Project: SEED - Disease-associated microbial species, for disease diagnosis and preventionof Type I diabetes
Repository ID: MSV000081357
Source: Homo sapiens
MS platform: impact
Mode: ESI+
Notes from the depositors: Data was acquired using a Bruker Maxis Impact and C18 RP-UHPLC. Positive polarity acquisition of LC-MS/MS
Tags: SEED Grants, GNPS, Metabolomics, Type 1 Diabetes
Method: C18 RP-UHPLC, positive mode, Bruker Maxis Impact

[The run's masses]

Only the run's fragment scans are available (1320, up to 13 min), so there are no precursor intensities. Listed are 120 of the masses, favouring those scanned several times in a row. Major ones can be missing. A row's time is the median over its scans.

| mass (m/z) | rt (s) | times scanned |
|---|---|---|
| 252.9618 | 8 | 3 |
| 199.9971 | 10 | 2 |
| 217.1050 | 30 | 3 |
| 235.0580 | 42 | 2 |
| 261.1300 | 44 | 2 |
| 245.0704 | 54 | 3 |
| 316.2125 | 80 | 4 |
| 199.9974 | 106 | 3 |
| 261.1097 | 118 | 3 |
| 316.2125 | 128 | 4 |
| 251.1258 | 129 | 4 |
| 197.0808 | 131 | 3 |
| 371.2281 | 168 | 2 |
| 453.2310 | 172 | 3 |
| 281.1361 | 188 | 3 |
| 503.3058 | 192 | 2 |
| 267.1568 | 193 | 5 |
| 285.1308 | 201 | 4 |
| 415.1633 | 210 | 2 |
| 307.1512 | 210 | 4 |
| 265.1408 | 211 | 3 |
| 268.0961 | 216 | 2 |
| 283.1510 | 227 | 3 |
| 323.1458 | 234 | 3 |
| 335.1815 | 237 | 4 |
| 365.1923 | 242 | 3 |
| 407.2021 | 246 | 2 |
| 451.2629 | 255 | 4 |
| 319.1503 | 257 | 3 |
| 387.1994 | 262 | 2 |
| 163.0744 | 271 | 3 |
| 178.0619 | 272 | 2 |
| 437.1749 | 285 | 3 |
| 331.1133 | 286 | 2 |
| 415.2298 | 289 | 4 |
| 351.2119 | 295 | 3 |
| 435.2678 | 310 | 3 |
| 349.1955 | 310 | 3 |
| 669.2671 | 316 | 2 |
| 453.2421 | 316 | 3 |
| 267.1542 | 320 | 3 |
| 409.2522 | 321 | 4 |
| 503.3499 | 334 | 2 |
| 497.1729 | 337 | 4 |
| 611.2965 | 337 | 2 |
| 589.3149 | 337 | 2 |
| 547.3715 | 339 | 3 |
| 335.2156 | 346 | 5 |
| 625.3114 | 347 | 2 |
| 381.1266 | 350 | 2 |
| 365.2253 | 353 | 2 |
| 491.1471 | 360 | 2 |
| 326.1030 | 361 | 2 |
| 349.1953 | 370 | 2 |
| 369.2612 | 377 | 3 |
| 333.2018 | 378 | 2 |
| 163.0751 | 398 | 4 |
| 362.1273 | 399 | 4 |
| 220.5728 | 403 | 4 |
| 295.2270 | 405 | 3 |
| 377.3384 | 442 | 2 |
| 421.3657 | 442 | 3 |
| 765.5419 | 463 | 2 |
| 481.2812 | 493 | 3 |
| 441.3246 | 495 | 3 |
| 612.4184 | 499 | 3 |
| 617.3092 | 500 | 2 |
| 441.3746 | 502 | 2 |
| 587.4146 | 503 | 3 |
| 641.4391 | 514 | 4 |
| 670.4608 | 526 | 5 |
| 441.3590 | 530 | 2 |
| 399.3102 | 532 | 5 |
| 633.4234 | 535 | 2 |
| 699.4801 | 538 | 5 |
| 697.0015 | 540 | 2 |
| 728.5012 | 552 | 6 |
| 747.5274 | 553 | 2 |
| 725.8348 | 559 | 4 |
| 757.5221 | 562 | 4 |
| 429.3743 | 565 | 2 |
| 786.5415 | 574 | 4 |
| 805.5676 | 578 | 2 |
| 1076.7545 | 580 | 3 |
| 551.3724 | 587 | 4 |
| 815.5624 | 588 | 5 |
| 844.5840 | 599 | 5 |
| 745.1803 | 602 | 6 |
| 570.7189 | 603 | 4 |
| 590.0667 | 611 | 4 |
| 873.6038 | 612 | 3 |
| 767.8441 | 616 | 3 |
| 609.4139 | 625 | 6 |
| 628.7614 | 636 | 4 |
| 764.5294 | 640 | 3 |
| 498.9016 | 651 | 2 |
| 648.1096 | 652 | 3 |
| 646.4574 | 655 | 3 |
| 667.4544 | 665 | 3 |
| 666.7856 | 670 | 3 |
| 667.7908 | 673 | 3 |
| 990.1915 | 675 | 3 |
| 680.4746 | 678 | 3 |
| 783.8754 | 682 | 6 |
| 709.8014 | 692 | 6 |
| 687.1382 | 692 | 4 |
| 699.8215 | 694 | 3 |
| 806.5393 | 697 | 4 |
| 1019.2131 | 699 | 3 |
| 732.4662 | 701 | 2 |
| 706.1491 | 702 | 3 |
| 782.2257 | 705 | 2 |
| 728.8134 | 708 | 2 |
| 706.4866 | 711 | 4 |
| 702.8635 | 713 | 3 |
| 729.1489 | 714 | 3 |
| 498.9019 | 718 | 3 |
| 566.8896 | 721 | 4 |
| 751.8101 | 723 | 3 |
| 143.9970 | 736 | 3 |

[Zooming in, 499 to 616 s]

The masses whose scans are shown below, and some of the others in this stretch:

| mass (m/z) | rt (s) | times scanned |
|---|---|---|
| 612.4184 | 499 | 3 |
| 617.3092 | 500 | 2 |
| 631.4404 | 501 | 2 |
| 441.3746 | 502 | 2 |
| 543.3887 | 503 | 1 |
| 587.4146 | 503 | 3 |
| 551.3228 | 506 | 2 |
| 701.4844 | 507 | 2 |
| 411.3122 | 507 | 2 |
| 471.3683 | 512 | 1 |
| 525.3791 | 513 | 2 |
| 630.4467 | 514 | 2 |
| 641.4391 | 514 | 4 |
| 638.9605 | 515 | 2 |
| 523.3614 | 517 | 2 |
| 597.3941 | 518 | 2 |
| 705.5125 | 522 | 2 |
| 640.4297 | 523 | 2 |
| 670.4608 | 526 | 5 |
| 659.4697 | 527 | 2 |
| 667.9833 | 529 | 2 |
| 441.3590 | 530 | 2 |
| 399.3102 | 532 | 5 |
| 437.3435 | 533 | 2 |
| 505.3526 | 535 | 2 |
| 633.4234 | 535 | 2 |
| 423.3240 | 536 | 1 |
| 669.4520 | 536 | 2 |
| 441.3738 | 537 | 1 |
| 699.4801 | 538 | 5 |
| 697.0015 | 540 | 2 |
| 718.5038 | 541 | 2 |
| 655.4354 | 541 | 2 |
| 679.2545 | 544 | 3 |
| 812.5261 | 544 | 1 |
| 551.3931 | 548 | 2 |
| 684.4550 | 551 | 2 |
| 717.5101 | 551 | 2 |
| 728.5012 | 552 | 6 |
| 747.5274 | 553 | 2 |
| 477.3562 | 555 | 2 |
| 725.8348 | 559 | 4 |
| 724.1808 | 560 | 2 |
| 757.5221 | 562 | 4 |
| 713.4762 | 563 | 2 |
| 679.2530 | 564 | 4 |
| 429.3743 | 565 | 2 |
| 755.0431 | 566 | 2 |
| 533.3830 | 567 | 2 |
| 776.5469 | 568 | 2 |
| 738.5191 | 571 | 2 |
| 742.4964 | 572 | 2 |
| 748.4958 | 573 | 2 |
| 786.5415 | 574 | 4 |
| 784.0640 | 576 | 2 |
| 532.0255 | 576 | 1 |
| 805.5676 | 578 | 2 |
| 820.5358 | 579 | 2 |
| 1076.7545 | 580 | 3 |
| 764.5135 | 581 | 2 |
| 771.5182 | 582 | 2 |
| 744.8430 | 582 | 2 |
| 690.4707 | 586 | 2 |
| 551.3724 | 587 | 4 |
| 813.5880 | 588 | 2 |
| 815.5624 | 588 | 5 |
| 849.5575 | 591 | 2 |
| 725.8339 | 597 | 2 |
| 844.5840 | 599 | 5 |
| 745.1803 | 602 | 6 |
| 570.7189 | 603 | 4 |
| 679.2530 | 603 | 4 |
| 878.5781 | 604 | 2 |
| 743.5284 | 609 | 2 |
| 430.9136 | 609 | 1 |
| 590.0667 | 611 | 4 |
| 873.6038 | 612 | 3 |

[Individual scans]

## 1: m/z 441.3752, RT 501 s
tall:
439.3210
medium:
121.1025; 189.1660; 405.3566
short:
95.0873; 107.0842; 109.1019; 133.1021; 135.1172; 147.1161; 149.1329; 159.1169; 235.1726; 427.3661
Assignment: Ion formula probably C30H49O2+.

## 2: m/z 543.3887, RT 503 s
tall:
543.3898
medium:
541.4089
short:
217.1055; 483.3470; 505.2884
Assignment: Ion formula probably C28H56NaO8+. Another ion of the same compound would help confirm this.

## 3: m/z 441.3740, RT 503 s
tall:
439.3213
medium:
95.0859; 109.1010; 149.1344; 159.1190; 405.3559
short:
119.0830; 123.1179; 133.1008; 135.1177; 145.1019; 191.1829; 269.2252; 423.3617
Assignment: Composition C30H49O2+; not identified further. This scan alone may not settle the call.

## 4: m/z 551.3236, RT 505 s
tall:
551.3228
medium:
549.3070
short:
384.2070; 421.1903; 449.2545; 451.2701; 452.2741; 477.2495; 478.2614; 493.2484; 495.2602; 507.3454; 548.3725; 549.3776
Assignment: Losses from the precursor: C4H8 to 495.2602. Candidate ion formulas, none certain: C31H43N4O5+, score 0.10. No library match.

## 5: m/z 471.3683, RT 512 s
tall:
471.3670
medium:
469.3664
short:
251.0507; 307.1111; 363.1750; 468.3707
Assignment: Ion formula probably C27H51O6+.

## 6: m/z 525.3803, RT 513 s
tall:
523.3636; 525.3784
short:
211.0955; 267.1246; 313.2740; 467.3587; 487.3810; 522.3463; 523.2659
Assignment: Likely formula C28H54O7 ([M+Na]+, ion C28H54NaO7+).

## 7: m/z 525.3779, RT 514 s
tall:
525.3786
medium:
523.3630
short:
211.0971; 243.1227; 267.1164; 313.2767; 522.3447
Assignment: Likely formula C28H54O7 ([M+Na]+, ion C28H54NaO7+).

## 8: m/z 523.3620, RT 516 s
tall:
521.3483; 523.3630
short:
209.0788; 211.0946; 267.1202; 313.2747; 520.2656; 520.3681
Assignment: Ion formula probably C28H52NaO7+.

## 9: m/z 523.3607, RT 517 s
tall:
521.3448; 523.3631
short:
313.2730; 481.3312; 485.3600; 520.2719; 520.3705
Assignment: Ion formula probably C28H52NaO7+. This scan alone may not settle the call.

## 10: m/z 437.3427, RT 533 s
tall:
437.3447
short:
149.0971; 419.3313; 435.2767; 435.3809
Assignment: Ion formula probably C30H45O2+.

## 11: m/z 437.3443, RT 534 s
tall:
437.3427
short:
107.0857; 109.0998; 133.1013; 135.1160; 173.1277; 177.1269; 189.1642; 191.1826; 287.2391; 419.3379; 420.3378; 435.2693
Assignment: Ion formula probably C30H45O2+. This scan alone may not settle the call. Confidence 0.87.
Peak formulas, by exact mass: m/z 107.0857 C8H11+; m/z 109.0998 C8H13+; m/z 133.1013 C10H13+; m/z 135.1160 C10H15+; m/z 177.1269 C12H17O+; m/z 189.1642 C14H21+; m/z 287.2391 C20H31O+; m/z 437.3427 C30H45O2+ (precursor)

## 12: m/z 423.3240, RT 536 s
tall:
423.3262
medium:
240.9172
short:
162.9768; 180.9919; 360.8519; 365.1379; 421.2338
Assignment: Ion formula probably C27H44NaO2+. Another ion of the same compound would help confirm this.

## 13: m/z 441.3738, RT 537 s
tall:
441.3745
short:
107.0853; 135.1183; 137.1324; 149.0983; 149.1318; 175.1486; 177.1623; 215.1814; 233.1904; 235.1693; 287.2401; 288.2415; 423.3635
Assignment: Composition C30H49O2+; not identified further. This scan alone may not settle the call. Confidence 0.94.
Structure candidates for C30H48O2 [M+H]+, most likely first: 11-oxo-alpha-amyrin, CC1CCC2(C)CCC3(C)C(=CC(=O)C4C5(C)CCC(O)C(C)(C)C5CCC43C)C2C1C, p=17%; 11-oxo-beta-amyrin, CC1(C)CCC2(C)CCC3(C)C(=CC(=O)C4C5(C)CCC(O)C(C)(C)C5CCC43C)C2C1, p=4%; not listed, p=79%
Peak formulas, by exact mass: m/z 107.0853 C8H11+; m/z 135.1183 C10H15+; m/z 137.1324 C10H17+; m/z 149.1318 C11H17+; m/z 175.1486 C13H19+; m/z 177.1623 C13H21+; m/z 215.1814 C16H23+; m/z 233.1904 C16H25O+; m/z 235.1693 C15H23O2+; m/z 287.2401 C20H31O+; m/z 423.3635 C30H47O+ (loss of H2O); m/z 441.3745 C30H49O2+ (precursor)

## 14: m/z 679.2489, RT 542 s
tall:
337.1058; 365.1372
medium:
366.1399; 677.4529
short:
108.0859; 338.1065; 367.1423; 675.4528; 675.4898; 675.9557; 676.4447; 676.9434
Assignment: Candidate ion formulas, none certain: C29H43O18+, score 0.13. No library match.

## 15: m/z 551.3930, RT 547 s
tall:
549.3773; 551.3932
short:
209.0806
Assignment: Ion formula probably C30H56NaO7+. This scan alone may not settle the call.

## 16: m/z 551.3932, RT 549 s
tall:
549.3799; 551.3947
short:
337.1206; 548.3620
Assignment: Ion formula probably C30H56NaO7+. This scan alone may not settle the call.

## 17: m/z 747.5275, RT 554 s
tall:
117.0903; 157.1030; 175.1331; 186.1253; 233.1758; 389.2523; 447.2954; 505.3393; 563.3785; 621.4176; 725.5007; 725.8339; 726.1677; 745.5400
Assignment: No formula scored well. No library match.

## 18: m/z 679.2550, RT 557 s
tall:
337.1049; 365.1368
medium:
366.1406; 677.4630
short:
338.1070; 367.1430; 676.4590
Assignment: Candidate ion formulas, none certain: C40H39O10+, score 0.19. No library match.

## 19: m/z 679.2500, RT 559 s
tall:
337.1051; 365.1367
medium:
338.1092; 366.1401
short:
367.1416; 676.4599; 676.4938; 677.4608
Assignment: Candidate ion formulas, none certain: C29H43O18+, score 0.10. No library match.

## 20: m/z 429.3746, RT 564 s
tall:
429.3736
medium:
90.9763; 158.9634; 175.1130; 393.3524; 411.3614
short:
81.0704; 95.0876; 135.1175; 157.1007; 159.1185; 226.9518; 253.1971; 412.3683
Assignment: Likely formula C29H48O2 ([M+H]+, ion C29H49O2+). This scan alone may not settle the call. Confidence 0.83.
Structure candidates for C29H48O2 [M+H]+, most likely first: CCC(CCC(C)C1CCC2C3C(=O)C=C4CC(O)CCC4(C)C3CCC12C)C(C)C, p=27%; CCC(CCC(C)C1CCC2C3C(C=O)=C4CC(O)CCC4(C)C3CCC12C)C(C)C, p=8%; Stigmastane-3,6-dione, CCC(CCC(C)C1CCC2C3CC(=O)C4CC(=O)CCC4(C)C3CCC12C)C(C)C, p=4%; CCC(CCC(C)C1CCC2C3C(=O)C(=O)C4CCCCC4(C)C3CCC12C)C(C)C, p=3%; not listed, p=58%
Peak formulas, by exact mass: m/z 81.0704 C6H9+; m/z 135.1175 C10H15+; m/z 157.1007 C12H13+; m/z 159.1185 C12H15+; m/z 175.1130 C12H15O+; m/z 393.3524 C29H45+ (loss of 2 H2O); m/z 411.3614 C29H47O+ (loss of H2O); m/z 429.3736 C29H49O2+ (precursor)

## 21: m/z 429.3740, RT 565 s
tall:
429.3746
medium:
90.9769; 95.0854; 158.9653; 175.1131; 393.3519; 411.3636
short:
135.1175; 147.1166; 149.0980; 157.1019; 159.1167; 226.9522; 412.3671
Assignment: Likely formula C29H48O2 ([M+H]+, ion C29H49O2+). Confidence 0.89. Likely class: Steroids and steroid derivatives.
Structure candidates for C29H48O2 [M+H]+, most likely first: CCC(CCC(C)C1CCC2C3C(=O)C=C4CC(O)CCC4(C)C3CCC12C)C(C)C, p=38%; 6alpha-hydroxystigmast-4-en-3-one, CCC(CCC(C)C1CCC2C3CC(O)C4=CC(=O)CCC4(C)C3CCC12C)C(C)C, p=9%; CCC(CCC(C)C1CCC2C3C(C=O)=C4CC(O)CCC4(C)C3CCC12C)C(C)C, p=8%; CC(=O)C1C=C2CC(O)CCC2(C)C2CCC3(C)C(C(C)CCCC(C)C)CCC3C12, p=4%; not listed, p=41%
Peak formulas, by exact mass: m/z 95.0854 C7H11+; m/z 135.1175 C10H15+; m/z 147.1166 C11H15+; m/z 149.0980 C10H13O+; m/z 157.1019 C12H13+; m/z 159.1167 C12H15+; m/z 175.1131 C12H15O+; m/z 393.3519 C29H45+ (loss of 2 H2O); m/z 411.3636 C29H47O+ (loss of H2O); m/z 429.3746 C29H49O2+ (precursor)

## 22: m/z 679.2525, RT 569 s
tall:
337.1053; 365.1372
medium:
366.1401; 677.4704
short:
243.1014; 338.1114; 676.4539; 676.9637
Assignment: Candidate ion formulas, none certain: C40H39O10+, score 0.14. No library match.

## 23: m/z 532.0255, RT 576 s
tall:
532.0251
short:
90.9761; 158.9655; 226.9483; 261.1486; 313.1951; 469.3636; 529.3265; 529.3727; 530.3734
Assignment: Likely inorganic or metal-containing ion. This scan alone may not settle the call. Confidence 0.66.

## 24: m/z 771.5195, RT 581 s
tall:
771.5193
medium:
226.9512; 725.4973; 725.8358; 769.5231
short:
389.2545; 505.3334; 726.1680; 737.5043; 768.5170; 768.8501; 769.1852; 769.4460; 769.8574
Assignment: No formula scored well. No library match.

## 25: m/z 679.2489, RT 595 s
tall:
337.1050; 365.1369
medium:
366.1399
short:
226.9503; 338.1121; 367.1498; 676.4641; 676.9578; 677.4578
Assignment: Candidate ion formulas, none certain: C29H43O18+, score 0.23. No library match.

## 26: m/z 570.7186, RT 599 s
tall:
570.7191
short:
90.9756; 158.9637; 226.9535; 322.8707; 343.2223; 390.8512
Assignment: Likely inorganic or metal-containing ion. This scan alone may not settle the call. Confidence 0.74.

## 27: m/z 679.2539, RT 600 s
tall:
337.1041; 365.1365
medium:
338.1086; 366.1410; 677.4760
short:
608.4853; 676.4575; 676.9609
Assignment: Candidate ion formulas, none certain: C40H39O10+, score 0.34. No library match.

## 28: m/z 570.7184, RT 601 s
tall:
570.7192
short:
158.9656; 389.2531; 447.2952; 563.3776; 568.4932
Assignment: Likely inorganic or metal-containing ion. This scan alone may not settle the call. Confidence 0.60.

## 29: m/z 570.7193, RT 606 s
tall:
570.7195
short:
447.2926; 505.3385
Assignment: Likely inorganic or metal-containing ion. This scan alone may not settle the call. Confidence 0.53.

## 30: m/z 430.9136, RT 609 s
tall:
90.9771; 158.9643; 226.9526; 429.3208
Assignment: Likely salt cluster ion. Confidence 0.84.

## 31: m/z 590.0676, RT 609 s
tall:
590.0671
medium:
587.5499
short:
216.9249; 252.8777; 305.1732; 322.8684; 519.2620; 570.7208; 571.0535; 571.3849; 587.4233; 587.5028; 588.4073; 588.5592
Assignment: Likely inorganic or metal-containing ion. This scan alone may not settle the call. Confidence 0.77.

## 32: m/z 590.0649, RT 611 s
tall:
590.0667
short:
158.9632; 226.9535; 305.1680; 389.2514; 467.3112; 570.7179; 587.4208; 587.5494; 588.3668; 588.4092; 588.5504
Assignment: Likely inorganic or metal-containing ion. Confidence 0.80.

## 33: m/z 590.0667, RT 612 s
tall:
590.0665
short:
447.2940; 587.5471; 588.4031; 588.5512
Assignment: Likely inorganic or metal-containing ion. This scan alone may not settle the call. Confidence 0.72.

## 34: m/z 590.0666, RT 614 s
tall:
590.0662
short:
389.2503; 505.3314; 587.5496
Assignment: Likely inorganic or metal-containing ion. This scan alone may not settle the call. Confidence 0.75.

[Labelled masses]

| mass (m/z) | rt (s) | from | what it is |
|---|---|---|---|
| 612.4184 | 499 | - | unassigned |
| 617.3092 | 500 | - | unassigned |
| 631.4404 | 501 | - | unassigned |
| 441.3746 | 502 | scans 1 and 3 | tentatively C30H49O2+ |
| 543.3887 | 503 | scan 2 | tentatively C28H56NaO8+ |
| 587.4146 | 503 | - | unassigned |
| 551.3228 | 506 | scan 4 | unassigned |
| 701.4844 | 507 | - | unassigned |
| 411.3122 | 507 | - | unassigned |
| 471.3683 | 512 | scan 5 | tentatively C27H51O6+ |
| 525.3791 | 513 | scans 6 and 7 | probably C28H54O7 [M+Na]+ |
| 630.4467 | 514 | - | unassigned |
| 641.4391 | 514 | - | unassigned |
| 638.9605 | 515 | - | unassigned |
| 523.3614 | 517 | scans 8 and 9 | tentatively C28H52NaO7+ |
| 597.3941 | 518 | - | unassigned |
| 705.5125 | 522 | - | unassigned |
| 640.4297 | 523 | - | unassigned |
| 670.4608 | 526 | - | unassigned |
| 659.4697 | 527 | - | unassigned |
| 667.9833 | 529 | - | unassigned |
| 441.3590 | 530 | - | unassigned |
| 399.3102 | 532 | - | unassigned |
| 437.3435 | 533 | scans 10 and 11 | tentatively C30H45O2+ |
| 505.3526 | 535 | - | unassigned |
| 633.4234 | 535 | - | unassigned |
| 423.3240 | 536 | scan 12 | tentatively C27H44NaO2+ |
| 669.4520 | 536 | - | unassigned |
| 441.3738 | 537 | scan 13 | probably C30H49O2+ |
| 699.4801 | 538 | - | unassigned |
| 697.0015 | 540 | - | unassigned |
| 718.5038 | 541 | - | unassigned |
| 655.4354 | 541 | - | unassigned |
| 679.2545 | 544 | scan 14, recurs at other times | unassigned (perhaps background, or a peak's tail) |
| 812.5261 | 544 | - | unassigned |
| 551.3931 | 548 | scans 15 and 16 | tentatively C30H56NaO7+ |
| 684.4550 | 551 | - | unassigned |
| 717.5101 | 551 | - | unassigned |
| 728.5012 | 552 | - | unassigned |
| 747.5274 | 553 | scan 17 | unassigned |
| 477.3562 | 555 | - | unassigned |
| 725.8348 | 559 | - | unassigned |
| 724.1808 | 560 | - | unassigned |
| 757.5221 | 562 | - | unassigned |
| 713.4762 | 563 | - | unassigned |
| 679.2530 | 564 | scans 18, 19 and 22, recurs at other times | unassigned (perhaps background, or a peak's tail) |
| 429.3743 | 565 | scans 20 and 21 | probably C29H48O2 [M+H]+ |
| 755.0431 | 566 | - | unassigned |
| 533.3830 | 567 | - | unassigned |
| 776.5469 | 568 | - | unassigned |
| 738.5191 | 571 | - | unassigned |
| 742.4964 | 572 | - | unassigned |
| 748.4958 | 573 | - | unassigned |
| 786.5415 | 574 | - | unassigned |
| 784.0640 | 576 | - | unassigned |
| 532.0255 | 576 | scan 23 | probably an inorganic or metal-containing ion |
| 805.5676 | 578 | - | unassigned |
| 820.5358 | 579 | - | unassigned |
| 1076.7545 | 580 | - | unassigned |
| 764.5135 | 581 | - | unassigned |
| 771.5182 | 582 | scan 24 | unassigned |
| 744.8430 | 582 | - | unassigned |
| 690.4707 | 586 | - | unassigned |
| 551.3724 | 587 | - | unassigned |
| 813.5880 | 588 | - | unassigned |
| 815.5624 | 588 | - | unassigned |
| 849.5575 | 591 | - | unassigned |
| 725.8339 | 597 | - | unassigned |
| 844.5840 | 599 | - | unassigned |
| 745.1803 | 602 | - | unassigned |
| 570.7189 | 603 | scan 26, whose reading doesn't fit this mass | unassigned |
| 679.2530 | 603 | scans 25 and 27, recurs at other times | unassigned (perhaps background, or a peak's tail) |
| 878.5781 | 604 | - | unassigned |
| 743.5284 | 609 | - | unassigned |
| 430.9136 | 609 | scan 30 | probably a salt cluster ion |
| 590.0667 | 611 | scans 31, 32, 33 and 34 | probably an inorganic or metal-containing ion |
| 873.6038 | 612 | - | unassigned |